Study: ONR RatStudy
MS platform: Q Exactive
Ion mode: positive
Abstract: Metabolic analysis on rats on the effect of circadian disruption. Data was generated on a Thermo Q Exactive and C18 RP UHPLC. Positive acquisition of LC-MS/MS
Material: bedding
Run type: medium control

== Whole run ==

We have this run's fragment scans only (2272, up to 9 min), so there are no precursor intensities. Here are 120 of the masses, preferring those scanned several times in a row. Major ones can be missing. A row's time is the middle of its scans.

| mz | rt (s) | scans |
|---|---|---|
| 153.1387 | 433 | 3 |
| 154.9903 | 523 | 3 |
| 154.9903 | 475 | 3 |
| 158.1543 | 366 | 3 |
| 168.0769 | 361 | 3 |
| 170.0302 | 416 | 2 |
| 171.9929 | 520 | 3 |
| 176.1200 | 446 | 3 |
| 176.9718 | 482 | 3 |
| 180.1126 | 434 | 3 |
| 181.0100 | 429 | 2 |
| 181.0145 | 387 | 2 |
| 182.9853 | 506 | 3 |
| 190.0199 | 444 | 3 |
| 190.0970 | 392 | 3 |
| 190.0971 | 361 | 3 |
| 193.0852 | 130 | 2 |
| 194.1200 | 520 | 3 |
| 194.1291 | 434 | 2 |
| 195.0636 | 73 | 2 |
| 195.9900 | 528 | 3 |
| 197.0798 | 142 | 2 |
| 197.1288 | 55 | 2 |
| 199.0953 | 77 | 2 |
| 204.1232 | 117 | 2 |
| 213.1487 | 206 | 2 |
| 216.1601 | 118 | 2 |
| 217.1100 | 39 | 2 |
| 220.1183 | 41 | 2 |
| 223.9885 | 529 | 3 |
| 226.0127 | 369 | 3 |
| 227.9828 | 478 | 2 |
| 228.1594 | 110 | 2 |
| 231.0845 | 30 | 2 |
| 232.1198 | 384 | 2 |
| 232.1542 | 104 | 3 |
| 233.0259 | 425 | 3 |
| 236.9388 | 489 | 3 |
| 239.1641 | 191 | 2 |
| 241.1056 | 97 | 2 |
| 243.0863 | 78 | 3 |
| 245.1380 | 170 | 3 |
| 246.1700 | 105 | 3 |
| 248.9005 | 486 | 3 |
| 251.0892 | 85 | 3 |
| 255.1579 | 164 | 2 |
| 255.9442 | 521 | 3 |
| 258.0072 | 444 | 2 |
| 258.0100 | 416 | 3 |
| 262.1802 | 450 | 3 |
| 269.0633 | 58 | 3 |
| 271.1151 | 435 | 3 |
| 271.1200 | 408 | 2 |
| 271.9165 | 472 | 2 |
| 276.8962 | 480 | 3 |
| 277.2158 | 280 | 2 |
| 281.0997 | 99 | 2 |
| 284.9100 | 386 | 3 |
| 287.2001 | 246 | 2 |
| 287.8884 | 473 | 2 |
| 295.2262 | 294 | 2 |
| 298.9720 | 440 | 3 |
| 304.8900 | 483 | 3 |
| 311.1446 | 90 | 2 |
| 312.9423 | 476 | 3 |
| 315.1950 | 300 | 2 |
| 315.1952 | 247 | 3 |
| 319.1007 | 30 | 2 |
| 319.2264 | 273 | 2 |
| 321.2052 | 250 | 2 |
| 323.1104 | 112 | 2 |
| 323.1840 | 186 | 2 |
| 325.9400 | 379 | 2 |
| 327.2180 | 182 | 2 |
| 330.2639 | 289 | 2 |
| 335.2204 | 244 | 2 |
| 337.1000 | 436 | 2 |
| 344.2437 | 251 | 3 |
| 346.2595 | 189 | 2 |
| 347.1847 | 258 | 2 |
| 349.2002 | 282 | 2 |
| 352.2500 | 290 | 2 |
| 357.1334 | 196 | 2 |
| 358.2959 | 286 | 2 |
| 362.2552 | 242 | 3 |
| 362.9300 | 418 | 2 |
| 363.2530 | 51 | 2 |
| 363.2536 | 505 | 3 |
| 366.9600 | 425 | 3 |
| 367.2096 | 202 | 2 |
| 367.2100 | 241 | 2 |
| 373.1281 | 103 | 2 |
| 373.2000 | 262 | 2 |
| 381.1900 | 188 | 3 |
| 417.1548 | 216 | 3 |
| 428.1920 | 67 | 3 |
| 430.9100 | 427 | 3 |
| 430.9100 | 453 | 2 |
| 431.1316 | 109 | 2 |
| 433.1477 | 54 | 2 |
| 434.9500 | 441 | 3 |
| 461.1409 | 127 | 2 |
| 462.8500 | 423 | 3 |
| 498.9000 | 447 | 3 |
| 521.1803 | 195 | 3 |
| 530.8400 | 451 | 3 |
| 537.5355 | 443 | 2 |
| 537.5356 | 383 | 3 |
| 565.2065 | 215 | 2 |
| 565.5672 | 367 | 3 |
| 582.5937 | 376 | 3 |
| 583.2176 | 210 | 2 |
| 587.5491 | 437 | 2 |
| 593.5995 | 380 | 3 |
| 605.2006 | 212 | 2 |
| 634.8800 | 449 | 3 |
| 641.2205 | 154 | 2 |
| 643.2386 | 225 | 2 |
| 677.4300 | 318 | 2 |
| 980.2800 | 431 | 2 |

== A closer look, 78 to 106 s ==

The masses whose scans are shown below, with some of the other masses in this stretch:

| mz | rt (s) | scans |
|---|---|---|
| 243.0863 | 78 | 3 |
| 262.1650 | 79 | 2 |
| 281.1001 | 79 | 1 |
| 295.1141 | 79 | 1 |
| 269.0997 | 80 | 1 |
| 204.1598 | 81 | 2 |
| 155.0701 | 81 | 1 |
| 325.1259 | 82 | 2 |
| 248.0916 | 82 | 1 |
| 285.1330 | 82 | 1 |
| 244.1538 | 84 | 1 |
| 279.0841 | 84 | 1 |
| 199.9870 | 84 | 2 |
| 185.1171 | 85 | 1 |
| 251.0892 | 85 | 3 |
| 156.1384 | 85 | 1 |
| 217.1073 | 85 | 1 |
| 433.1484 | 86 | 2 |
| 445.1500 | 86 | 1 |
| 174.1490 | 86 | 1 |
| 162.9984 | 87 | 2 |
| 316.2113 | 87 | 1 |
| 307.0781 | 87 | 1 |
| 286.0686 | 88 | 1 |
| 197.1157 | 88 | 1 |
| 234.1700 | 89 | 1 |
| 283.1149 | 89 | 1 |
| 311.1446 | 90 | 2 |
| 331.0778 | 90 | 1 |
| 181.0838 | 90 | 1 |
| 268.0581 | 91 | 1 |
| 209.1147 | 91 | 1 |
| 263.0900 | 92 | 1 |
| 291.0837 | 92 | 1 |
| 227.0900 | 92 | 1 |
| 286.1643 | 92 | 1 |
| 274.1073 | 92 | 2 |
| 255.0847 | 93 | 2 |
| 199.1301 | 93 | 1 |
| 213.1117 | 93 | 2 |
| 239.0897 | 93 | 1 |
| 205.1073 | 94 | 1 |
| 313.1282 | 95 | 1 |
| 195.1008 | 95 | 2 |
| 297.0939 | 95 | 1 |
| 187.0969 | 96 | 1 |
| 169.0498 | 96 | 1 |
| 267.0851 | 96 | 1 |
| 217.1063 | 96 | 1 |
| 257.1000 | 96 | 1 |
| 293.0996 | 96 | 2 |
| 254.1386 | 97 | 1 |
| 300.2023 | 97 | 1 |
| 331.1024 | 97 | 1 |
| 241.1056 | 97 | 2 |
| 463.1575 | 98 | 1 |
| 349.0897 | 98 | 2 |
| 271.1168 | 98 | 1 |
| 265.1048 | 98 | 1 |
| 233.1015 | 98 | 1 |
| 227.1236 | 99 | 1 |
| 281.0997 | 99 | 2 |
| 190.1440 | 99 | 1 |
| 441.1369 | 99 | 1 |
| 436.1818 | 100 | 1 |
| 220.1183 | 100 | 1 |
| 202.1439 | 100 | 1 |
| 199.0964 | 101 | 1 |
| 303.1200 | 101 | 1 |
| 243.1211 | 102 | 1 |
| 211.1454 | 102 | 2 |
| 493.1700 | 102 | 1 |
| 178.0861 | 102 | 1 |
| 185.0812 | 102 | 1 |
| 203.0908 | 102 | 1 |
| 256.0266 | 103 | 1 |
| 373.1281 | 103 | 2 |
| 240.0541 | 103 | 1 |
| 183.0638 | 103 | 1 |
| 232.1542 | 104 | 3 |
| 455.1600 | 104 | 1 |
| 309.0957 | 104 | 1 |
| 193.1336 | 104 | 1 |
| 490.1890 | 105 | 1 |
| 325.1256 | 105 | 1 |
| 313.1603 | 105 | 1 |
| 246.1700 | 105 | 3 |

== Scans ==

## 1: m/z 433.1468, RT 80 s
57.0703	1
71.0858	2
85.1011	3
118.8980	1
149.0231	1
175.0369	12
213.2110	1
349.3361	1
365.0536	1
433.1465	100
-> Formula candidates: C15H30O12P+ 0.44; C20H26NaO9+ 0.21. Fragments with one fitting formula: 85.1011 C6H13+, 71.0858 C5H11+, 57.0703 C4H9+.

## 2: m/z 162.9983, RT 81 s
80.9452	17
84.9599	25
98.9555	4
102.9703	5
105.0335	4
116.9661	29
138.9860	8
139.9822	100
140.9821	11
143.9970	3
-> Reads as inorganic or metal-containing ion.

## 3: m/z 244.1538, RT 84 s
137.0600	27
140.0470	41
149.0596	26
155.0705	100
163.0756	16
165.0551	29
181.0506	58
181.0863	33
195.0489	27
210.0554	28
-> C12H22NO4+; most likely C12H18O4 as [M+NH4]+. No structure assigned.
Peak assignments: 181.0863 C10H13O3+ | 163.0756 C10H11O2+ | 155.0705 C8H11O3+ loss of C4H11NO | 149.0596 C9H9O2+ | 140.0470 C7H8O3+•

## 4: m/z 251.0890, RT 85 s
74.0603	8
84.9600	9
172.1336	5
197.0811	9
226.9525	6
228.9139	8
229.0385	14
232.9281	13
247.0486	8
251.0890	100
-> Fragments with one fitting formula: 74.0603 C3H8NO+.

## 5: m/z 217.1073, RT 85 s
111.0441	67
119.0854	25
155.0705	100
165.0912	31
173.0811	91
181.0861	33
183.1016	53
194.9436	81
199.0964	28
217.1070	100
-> [M+H]+ of C10H16O5; best candidate, uncertain: Lactone G (AA-DEG), O=C1CCCCC(=O)OCCOCCO1. A better scan would help confirm this.
Peak assignments: 217.1070 C10H17O5+ (precursor) | 199.0964 C10H15O4+ loss of H2O | 181.0861 C10H13O3+ loss of 2 H2O | 173.0811 C8H13O4+ loss of C2H4O | 155.0705 C8H11O3+ loss of C2H6O2 | 119.0854 C9H11+ | 111.0441 C6H7O2+
Candidates for C10H16O5 [M+H]+, with the chance of each: 58% Lactone G (AA-DEG), O=C1CCCCC(=O)OCCOCCO1 | 42% something else

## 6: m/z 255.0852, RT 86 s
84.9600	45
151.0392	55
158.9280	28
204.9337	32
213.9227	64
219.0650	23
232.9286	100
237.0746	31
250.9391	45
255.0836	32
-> Neutral losses: H2O to 237.0746, 2 H2O to 219.0650.

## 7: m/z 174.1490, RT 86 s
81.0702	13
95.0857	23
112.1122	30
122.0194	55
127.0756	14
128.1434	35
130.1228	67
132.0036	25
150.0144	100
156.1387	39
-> C9H20NO2+; most likely C9H19NO2 as [M+H]+. No structure assigned.
Peak assignments: 156.1387 C9H18NO+ loss of H2O | 130.1228 C7H16NO+ loss of C2H4O | 128.1434 C8H18N+ loss of CH2O2 | 112.1122 C7H14N+ loss of C2H6O2 | 95.0857 C7H11+ | 81.0702 C6H9+

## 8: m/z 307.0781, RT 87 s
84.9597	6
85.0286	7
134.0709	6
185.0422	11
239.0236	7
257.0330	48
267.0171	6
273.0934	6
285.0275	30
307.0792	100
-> Ion formula probably C13H16NaO7+. A better scan would help confirm this.

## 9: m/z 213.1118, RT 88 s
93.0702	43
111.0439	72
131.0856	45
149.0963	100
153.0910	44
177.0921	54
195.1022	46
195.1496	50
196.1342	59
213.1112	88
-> Ion formula C11H17O4+; adduct and structure open.
Peak assignments: 213.1112 C11H17O4+ (precursor) | 195.1022 C11H15O3+ loss of H2O | 177.0921 C11H13O2+ loss of 2 H2O | 153.0910 C9H13O2+ loss of C2H4O2 | 149.0963 C10H13O+ loss of CH2O2 + H2O | 131.0856 C10H11+ | 111.0439 C6H7O2+ | 93.0702 C7H9+

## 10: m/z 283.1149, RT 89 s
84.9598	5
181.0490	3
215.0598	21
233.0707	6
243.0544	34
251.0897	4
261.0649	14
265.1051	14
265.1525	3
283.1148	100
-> Ion formula probably C12H20NaO6+. This ion alone may not settle the call.

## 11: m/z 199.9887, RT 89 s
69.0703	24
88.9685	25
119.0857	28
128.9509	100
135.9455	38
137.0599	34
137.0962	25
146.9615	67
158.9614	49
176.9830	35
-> Reads as inorganic or metal-containing ion. A better scan would help confirm this.

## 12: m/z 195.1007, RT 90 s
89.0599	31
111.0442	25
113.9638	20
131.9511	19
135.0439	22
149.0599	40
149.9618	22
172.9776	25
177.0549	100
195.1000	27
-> Ion formula probably C11H15O3+.

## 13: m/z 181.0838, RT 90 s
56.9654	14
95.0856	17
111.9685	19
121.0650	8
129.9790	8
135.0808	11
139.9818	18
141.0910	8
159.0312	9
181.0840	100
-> Ion formula probably C8H14NaO3+. This spectrum alone may not be enough to confirm it.

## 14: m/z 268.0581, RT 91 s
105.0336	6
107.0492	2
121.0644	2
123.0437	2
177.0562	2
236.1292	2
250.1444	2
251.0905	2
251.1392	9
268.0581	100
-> Ion formula probably C13H11NNaO4+. This ion alone may not settle the call.

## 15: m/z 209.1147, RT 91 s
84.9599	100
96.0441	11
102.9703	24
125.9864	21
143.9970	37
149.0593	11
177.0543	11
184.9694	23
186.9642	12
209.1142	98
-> Ion formula probably C10H18NaO3+. This spectrum alone may not be enough to confirm it. Some main peaks are unassigned, so the spectrum may be mixed.

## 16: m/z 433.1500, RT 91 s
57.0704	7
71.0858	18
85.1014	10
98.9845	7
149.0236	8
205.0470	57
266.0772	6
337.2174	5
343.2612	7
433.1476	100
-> Fragments with one fitting formula: 85.1014 C6H13+, 71.0858 C5H11+, 57.0704 C4H9+.

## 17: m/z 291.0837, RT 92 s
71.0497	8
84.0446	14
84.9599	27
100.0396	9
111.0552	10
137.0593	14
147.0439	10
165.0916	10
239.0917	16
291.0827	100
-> Fragments with one fitting formula: 111.0552 C5H7N2O+, 100.0396 C4H6NO2+, 84.0446 C4H6NO+, 71.0497 C4H7O+.

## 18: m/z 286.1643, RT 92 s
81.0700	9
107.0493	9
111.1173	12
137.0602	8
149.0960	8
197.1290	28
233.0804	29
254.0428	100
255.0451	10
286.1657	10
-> Fragments with one fitting formula: 111.1173 C8H15+, 81.0700 C6H9+.

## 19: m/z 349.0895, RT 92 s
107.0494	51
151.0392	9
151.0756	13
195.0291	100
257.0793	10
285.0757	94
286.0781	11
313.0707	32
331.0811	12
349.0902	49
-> C15H18NaO8+; most likely C15H18O8 as [M+Na]+. No structure assigned. A better scan would help confirm this.
Peak assignments: 349.0902 C15H18NaO8+ (precursor) | 331.0811 C15H16NaO7+ loss of H2O | 257.0793 C13H14NaO4+ loss of C2H4O4 | 195.0291 C9H7O5+ | 151.0756 C9H11O2+ | 151.0392 C8H7O3+ | 107.0494 C7H7O+
Candidates for C15H18O8 [M+Na]+, with the chance of each: 5% Coumaroyl Hexoside, O=C(C=Cc1ccc(O)cc1)OC1OC(CO)C(O)C(O)C1O | 5% O=C(C=Cc1ccc(O)cc1)OC1C(O)C(O)C(O)C(O)C1O | 3% 3-O-(cis-4-coumaroyl)-glucopyranose, O=C(C=Cc1ccc(O)cc1)OC1C(O)C(O)OC(CO)C1O | 3% O=C(O)C=Cc1ccc(OC2OC(CO)C(O)C(O)C2O)cc1 | 84% something else

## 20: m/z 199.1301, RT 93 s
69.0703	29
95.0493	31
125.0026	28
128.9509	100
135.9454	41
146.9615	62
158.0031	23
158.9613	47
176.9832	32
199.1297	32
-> Ion formula probably C9H20NaO3+. This ion alone may not settle the call. Some main peaks are unassigned, so the spectrum may be mixed.

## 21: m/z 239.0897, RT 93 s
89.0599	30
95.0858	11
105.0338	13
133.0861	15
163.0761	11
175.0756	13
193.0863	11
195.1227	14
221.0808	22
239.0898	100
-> Ion formula probably C10H16NaO5+. This ion alone may not settle the call.
Peak assignments: 239.0898 C10H16NaO5+ (precursor) | 163.0761 C10H11O2+ | 133.0861 C6H13O3+ | 105.0338 C7H5O+ | 95.0858 C7H11+ | 89.0599 C4H9O2+

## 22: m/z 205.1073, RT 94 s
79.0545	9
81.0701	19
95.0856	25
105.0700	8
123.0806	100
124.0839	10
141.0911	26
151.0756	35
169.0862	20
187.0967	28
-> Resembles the [M+H]+ spectrum of Hydroxysebacic acid (O=C(O)CCCCCCC(O)CC(=O)O, m/z 219.1227); the precursor differs by -CH2. Ion C9H17O5+, neutral C9H16O5. Treat the relationship as a lead only.
Peak assignments: 187.0967 C9H15O4+ loss of H2O | 169.0862 C9H13O3+ loss of 2 H2O | 151.0756 C9H11O2+ loss of 3 H2O | 141.0911 C8H13O2+ loss of CH2O2 + H2O | 123.0806 C8H11O+ | 105.0700 C8H9+ | 95.0856 C7H11+ | 81.0701 C6H9+ | 79.0545 C6H7+

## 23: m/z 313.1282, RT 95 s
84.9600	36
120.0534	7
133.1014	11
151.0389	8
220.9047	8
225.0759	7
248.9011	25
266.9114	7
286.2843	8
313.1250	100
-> Fragments with one fitting formula: 133.1014 C10H13+.

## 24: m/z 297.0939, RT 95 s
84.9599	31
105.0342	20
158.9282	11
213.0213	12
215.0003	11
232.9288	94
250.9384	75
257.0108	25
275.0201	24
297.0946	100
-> Reads as inorganic or metal-containing ion.

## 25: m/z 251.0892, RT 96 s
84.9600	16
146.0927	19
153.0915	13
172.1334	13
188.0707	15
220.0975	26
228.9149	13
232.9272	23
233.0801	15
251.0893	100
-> Neutral losses: H2O to 233.0801.

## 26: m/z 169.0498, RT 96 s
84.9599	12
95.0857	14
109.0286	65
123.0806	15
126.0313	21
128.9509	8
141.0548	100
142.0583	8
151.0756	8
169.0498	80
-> C8H9O4+; most likely C8H8O4 as [M+H]+. No structure assigned.
Peak assignments: 169.0498 C8H9O4+ (precursor) | 141.0548 C7H9O3+ loss of CO | 126.0313 C6H6O3+• | 109.0286 C6H5O2+ loss of C2H4O2
Candidates for C8H8O4 [M+H]+, with the chance of each: 16% 2,6-Dimethoxyquinone, COC1=CC(=O)C=C(OC)C1=O | 10% 2,5-Dimethoxy-1,4-benzoquinone, COC1=CC(=O)C(OC)=CC1=O | 4% 4,5-dimethoxycyclohexa-3,5-diene-1,2-dione, COC1=CC(=O)C(=O)C=C1OC | 4% 3,5-dimethoxycyclohexa-3,5-diene-1,2-dione, COC1=CC(=O)C(=O)C(OC)=C1 | 66% something else

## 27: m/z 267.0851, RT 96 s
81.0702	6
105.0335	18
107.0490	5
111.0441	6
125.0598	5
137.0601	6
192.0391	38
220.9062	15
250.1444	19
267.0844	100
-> Neutral losses: C6H10O5 to 105.0335. Fragments with one fitting formula: 81.0702 C6H9+.

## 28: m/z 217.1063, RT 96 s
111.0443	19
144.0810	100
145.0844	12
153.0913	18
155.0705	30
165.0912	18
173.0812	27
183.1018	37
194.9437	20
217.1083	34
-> Ion formula probably C9H14N4NaO+. A better scan would help confirm this. Some main peaks are unassigned, so the spectrum may be mixed.

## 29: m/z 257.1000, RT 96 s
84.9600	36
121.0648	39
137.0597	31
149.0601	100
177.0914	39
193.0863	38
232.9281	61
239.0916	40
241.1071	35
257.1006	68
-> No confident match or formula.

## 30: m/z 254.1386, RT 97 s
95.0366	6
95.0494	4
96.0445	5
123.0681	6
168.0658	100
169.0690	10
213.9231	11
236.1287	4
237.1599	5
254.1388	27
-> Ion formula C13H20NO4+; adduct and structure open.
Peak assignments: 254.1388 C13H20NO4+ (precursor) | 168.0658 C8H10NO3+ loss of C5H10O | 96.0445 C5H6NO+

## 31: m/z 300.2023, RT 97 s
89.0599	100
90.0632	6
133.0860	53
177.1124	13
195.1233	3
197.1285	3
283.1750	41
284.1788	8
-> Best structure, with high confidence: Hexaethylene glycol, OCCOCCOCCOCCOCCOCCO (C12H26O7, [M+NH4]+).
Peak assignments: 283.1750 C12H27O7+ loss of NH3 | 133.0860 C6H13O3+ (piece *CCOCCOCCO) | 89.0599 C4H9O2+ (piece *CCOCCO)
Candidates for C12H26O7 [M+NH4]+, with the chance of each: 93% Hexaethylene glycol, OCCOCCOCCOCCOCCOCCO | 7% something else

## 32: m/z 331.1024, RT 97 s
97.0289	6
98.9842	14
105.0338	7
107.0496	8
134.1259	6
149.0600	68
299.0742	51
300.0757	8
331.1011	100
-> Fragments with one fitting formula: 107.0496 C7H7O+, 97.0289 C5H5O2+.

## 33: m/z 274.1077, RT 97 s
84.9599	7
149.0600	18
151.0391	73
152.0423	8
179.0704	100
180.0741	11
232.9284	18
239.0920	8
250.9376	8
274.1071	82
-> Formula candidates: C15H16NO4+ 0.54. The first would be C15H15NO4 as [M+H]+. If C15H16NO4+: assigned ions: 179.0704 C10H11O3+, 151.0391 C8H7O3+, 149.0600 C9H9O2+.

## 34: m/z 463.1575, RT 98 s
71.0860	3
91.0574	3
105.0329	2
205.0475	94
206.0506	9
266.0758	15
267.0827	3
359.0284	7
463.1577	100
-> [M+Na]+ of C21H28O10; best candidate, uncertain: COc1cc(C(O)C(CO)Oc2c(OC)cc(C(O)C(O)CO)cc2OC)ccc1O.
Peak assignments: 463.1577 C21H28NaO10+ (precursor) | 266.0758 C11H15NaO6+• | 205.0475 C9H10NaO4+
Candidates for C21H28O10 [M+Na]+, with the chance of each: 57% COc1cc(C(O)C(CO)Oc2c(OC)cc(C(O)C(O)CO)cc2OC)ccc1O | 43% something else

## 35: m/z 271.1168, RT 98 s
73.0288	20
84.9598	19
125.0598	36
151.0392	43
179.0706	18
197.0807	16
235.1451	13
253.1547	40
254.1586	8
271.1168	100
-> Neutral losses: C6H10O4 to 125.0598. Fragments with one fitting formula: 73.0288 C3H5O2+.

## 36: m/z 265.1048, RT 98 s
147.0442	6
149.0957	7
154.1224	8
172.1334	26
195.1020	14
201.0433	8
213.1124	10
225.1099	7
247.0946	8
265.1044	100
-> Neutral losses: H2O to 247.0946.

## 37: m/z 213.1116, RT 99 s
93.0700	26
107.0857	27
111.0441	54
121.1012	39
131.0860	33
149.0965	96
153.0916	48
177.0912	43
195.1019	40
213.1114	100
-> Ion formula C11H17O4+; adduct and structure open.
Peak assignments: 213.1114 C11H17O4+ (precursor) | 195.1019 C11H15O3+ loss of H2O | 177.0912 C11H13O2+ loss of 2 H2O | 153.0916 C9H13O2+ loss of C2H4O2 | 149.0965 C10H13O+ loss of CH2O2 + H2O | 131.0860 C10H11+ | 121.1012 C9H13+ loss of C2H4O4 | 111.0441 C6H7O2+ | 107.0857 C8H11+ | 93.0700 C7H9+

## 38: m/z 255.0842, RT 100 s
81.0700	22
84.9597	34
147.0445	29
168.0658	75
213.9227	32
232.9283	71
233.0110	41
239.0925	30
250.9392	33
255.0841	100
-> Fragments with one fitting formula: 81.0700 C6H9+.

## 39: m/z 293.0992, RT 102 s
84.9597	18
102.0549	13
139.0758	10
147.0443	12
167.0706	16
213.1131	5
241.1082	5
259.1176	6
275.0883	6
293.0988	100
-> Neutral losses: H2O to 275.0883. Fragments with one fitting formula: 102.0549 C4H8NO2+.

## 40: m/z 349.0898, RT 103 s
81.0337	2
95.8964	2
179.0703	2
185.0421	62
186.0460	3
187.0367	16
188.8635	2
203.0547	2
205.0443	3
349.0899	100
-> C15H18NaO8+; most likely C15H18O8 as [M+Na]+. No structure assigned.
Peak assignments: 349.0899 C15H18NaO8+ (precursor) | 187.0367 C9H8NaO3+ | 185.0421 C6H10NaO5+
Candidates for C15H18O8 [M+Na]+, with the chance of each: 8% O=C(C=Cc1ccccc1O)OC1OC(CO)C(O)C(O)C1O | 5% O=C(O)C=Cc1ccccc1OC1OC(CO)C(O)C(O)C1O | 5% O=C(O)C=Cc1ccc(OC2OC(CO)C(O)C(O)C2O)cc1 | 5% Coumaroyl Hexoside, O=C(C=Cc1ccc(O)cc1)OC1OC(CO)C(O)C(O)C1O | 77% something else

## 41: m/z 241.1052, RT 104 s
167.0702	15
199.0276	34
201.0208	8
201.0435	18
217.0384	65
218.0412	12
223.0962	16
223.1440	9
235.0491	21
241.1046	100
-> Neutral losses: H2O to 223.0962.

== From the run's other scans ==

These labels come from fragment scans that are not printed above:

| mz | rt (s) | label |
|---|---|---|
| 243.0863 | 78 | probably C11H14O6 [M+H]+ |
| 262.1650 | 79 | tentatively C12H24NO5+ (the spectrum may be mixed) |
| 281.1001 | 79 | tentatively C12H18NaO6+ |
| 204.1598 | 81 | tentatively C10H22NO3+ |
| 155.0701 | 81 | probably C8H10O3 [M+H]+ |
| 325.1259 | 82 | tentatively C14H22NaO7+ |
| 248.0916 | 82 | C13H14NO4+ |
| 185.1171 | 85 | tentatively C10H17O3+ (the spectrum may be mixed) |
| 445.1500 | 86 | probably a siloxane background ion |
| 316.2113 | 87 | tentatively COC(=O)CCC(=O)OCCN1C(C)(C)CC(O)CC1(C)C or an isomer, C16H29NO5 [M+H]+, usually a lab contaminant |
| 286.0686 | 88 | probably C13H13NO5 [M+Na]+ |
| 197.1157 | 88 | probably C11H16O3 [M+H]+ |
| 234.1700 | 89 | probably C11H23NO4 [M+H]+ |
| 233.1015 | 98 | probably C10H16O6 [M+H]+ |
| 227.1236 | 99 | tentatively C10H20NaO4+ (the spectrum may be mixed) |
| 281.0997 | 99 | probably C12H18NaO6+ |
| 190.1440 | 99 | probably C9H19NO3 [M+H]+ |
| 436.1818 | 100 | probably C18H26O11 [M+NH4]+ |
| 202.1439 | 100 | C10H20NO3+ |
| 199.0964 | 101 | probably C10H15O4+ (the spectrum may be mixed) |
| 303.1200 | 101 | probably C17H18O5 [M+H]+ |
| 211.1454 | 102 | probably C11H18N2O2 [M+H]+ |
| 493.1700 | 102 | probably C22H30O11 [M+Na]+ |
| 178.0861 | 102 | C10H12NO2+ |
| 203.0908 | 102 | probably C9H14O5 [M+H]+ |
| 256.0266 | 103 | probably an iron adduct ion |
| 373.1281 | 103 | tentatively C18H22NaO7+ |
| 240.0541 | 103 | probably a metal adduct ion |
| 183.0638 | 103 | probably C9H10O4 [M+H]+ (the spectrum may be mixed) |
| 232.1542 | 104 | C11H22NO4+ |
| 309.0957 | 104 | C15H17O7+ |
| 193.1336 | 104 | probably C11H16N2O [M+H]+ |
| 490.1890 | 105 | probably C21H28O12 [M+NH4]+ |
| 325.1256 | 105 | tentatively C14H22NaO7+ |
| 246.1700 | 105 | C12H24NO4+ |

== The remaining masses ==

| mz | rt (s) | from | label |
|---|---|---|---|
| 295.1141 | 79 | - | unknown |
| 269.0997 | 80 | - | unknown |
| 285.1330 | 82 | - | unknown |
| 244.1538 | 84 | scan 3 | probably C12H18O4 [M+NH4]+ |
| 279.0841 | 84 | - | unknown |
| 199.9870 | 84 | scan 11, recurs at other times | probably an inorganic or metal-containing ion (perhaps background, or a peak's tail) |
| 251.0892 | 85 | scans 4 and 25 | unknown |
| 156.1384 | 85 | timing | probably [M+H-H2O]+ of the molecule that gives 174.1490 (C9H19NO2) |
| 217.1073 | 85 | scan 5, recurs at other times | tentatively Lactone G (AA-DEG), C10H16O5 [M+H]+, usually a lab contaminant (perhaps background, or a peak's tail) |
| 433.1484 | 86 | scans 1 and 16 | unknown |
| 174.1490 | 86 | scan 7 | probably C9H19NO2 [M+H]+ |
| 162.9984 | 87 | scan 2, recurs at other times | probably an inorganic or metal-containing ion (perhaps background, or a peak's tail) |
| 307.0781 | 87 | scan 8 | tentatively C13H16NaO7+ |
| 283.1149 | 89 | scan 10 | tentatively C12H20NaO6+ |
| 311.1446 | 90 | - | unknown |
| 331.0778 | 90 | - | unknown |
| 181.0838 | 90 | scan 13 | tentatively C8H14NaO3+ |
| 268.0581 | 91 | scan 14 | tentatively C13H11NNaO4+ |
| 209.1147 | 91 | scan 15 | tentatively C10H18NaO3+ (the spectrum may be mixed) |
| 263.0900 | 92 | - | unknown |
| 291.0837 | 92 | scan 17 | unknown |
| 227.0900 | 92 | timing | probably [M+Na]+ of the molecule that gives 205.1073 (C9H16O5) |
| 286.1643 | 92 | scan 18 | unknown |
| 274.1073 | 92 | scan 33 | unknown |
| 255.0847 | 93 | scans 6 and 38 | unknown |
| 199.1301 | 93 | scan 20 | tentatively C9H20NaO3+ (the spectrum may be mixed) |
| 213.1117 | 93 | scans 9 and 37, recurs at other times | C11H17O4+ (perhaps background, or a peak's tail) |
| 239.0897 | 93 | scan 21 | tentatively C10H16NaO5+ |
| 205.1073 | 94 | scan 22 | probably C9H16O5 [M+H]+ |
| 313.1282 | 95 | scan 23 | unknown |
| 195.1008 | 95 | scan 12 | tentatively C11H15O3+ |
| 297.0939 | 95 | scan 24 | probably an inorganic or metal-containing ion |
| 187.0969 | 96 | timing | probably [M+H-H2O]+ of the molecule that gives 205.1073 (C9H16O5) |
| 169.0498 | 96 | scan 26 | probably C8H8O4 [M+H]+ |
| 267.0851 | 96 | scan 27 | unknown |
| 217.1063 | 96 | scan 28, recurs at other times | tentatively C9H14N4NaO+ (the spectrum may be mixed) (perhaps background, or a peak's tail) |
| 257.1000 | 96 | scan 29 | unknown |
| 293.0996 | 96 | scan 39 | unknown |
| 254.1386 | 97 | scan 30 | C13H20NO4+ |
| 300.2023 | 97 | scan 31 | Hexaethylene glycol, C12H26O7 [M+NH4]+, usually a lab contaminant |
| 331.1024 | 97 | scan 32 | unknown |
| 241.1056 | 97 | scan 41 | unknown |
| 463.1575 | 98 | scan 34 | tentatively COc1cc(C(O)C(CO)Oc2c(OC)cc(C(O)C(O)CO)cc2OC)ccc1O, C21H28O10 [M+Na]+ |
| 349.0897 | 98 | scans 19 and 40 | probably C15H18O8 [M+Na]+ |
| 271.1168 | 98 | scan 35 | unknown |
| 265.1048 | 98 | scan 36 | unknown |
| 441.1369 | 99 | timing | probably [M+Na]+ of the molecule that gives 436.1818 (C18H26O11) |
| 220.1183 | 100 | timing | probably [M+NH4]+ of the molecule that gives 203.0908 (C9H14O5) |
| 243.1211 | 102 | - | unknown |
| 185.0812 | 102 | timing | probably [M+H-H2O]+ of the molecule that gives 203.0908 (C9H14O5) |
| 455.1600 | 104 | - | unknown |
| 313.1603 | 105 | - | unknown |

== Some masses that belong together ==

- At 86 s, 2 masses probably come from one molecule, C9H19NO2: 174.1490 [M+H]+ and 156.1384 [M+H-H2O]+.
- At 94 s, 3 masses probably come from one molecule, C9H16O5: 205.1073 [M+H]+, 227.0900 [M+Na]+ and 187.0969 [M+H-H2O]+.
- At 100 s, 2 masses probably come from one molecule, C18H26O11: 436.1818 [M+NH4]+ and 441.1369 [M+Na]+.
- At 102 s, 3 masses probably come from one molecule, C9H14O5: 203.0908 [M+H]+, 220.1183 [M+NH4]+ and 185.0812 [M+H-H2O]+.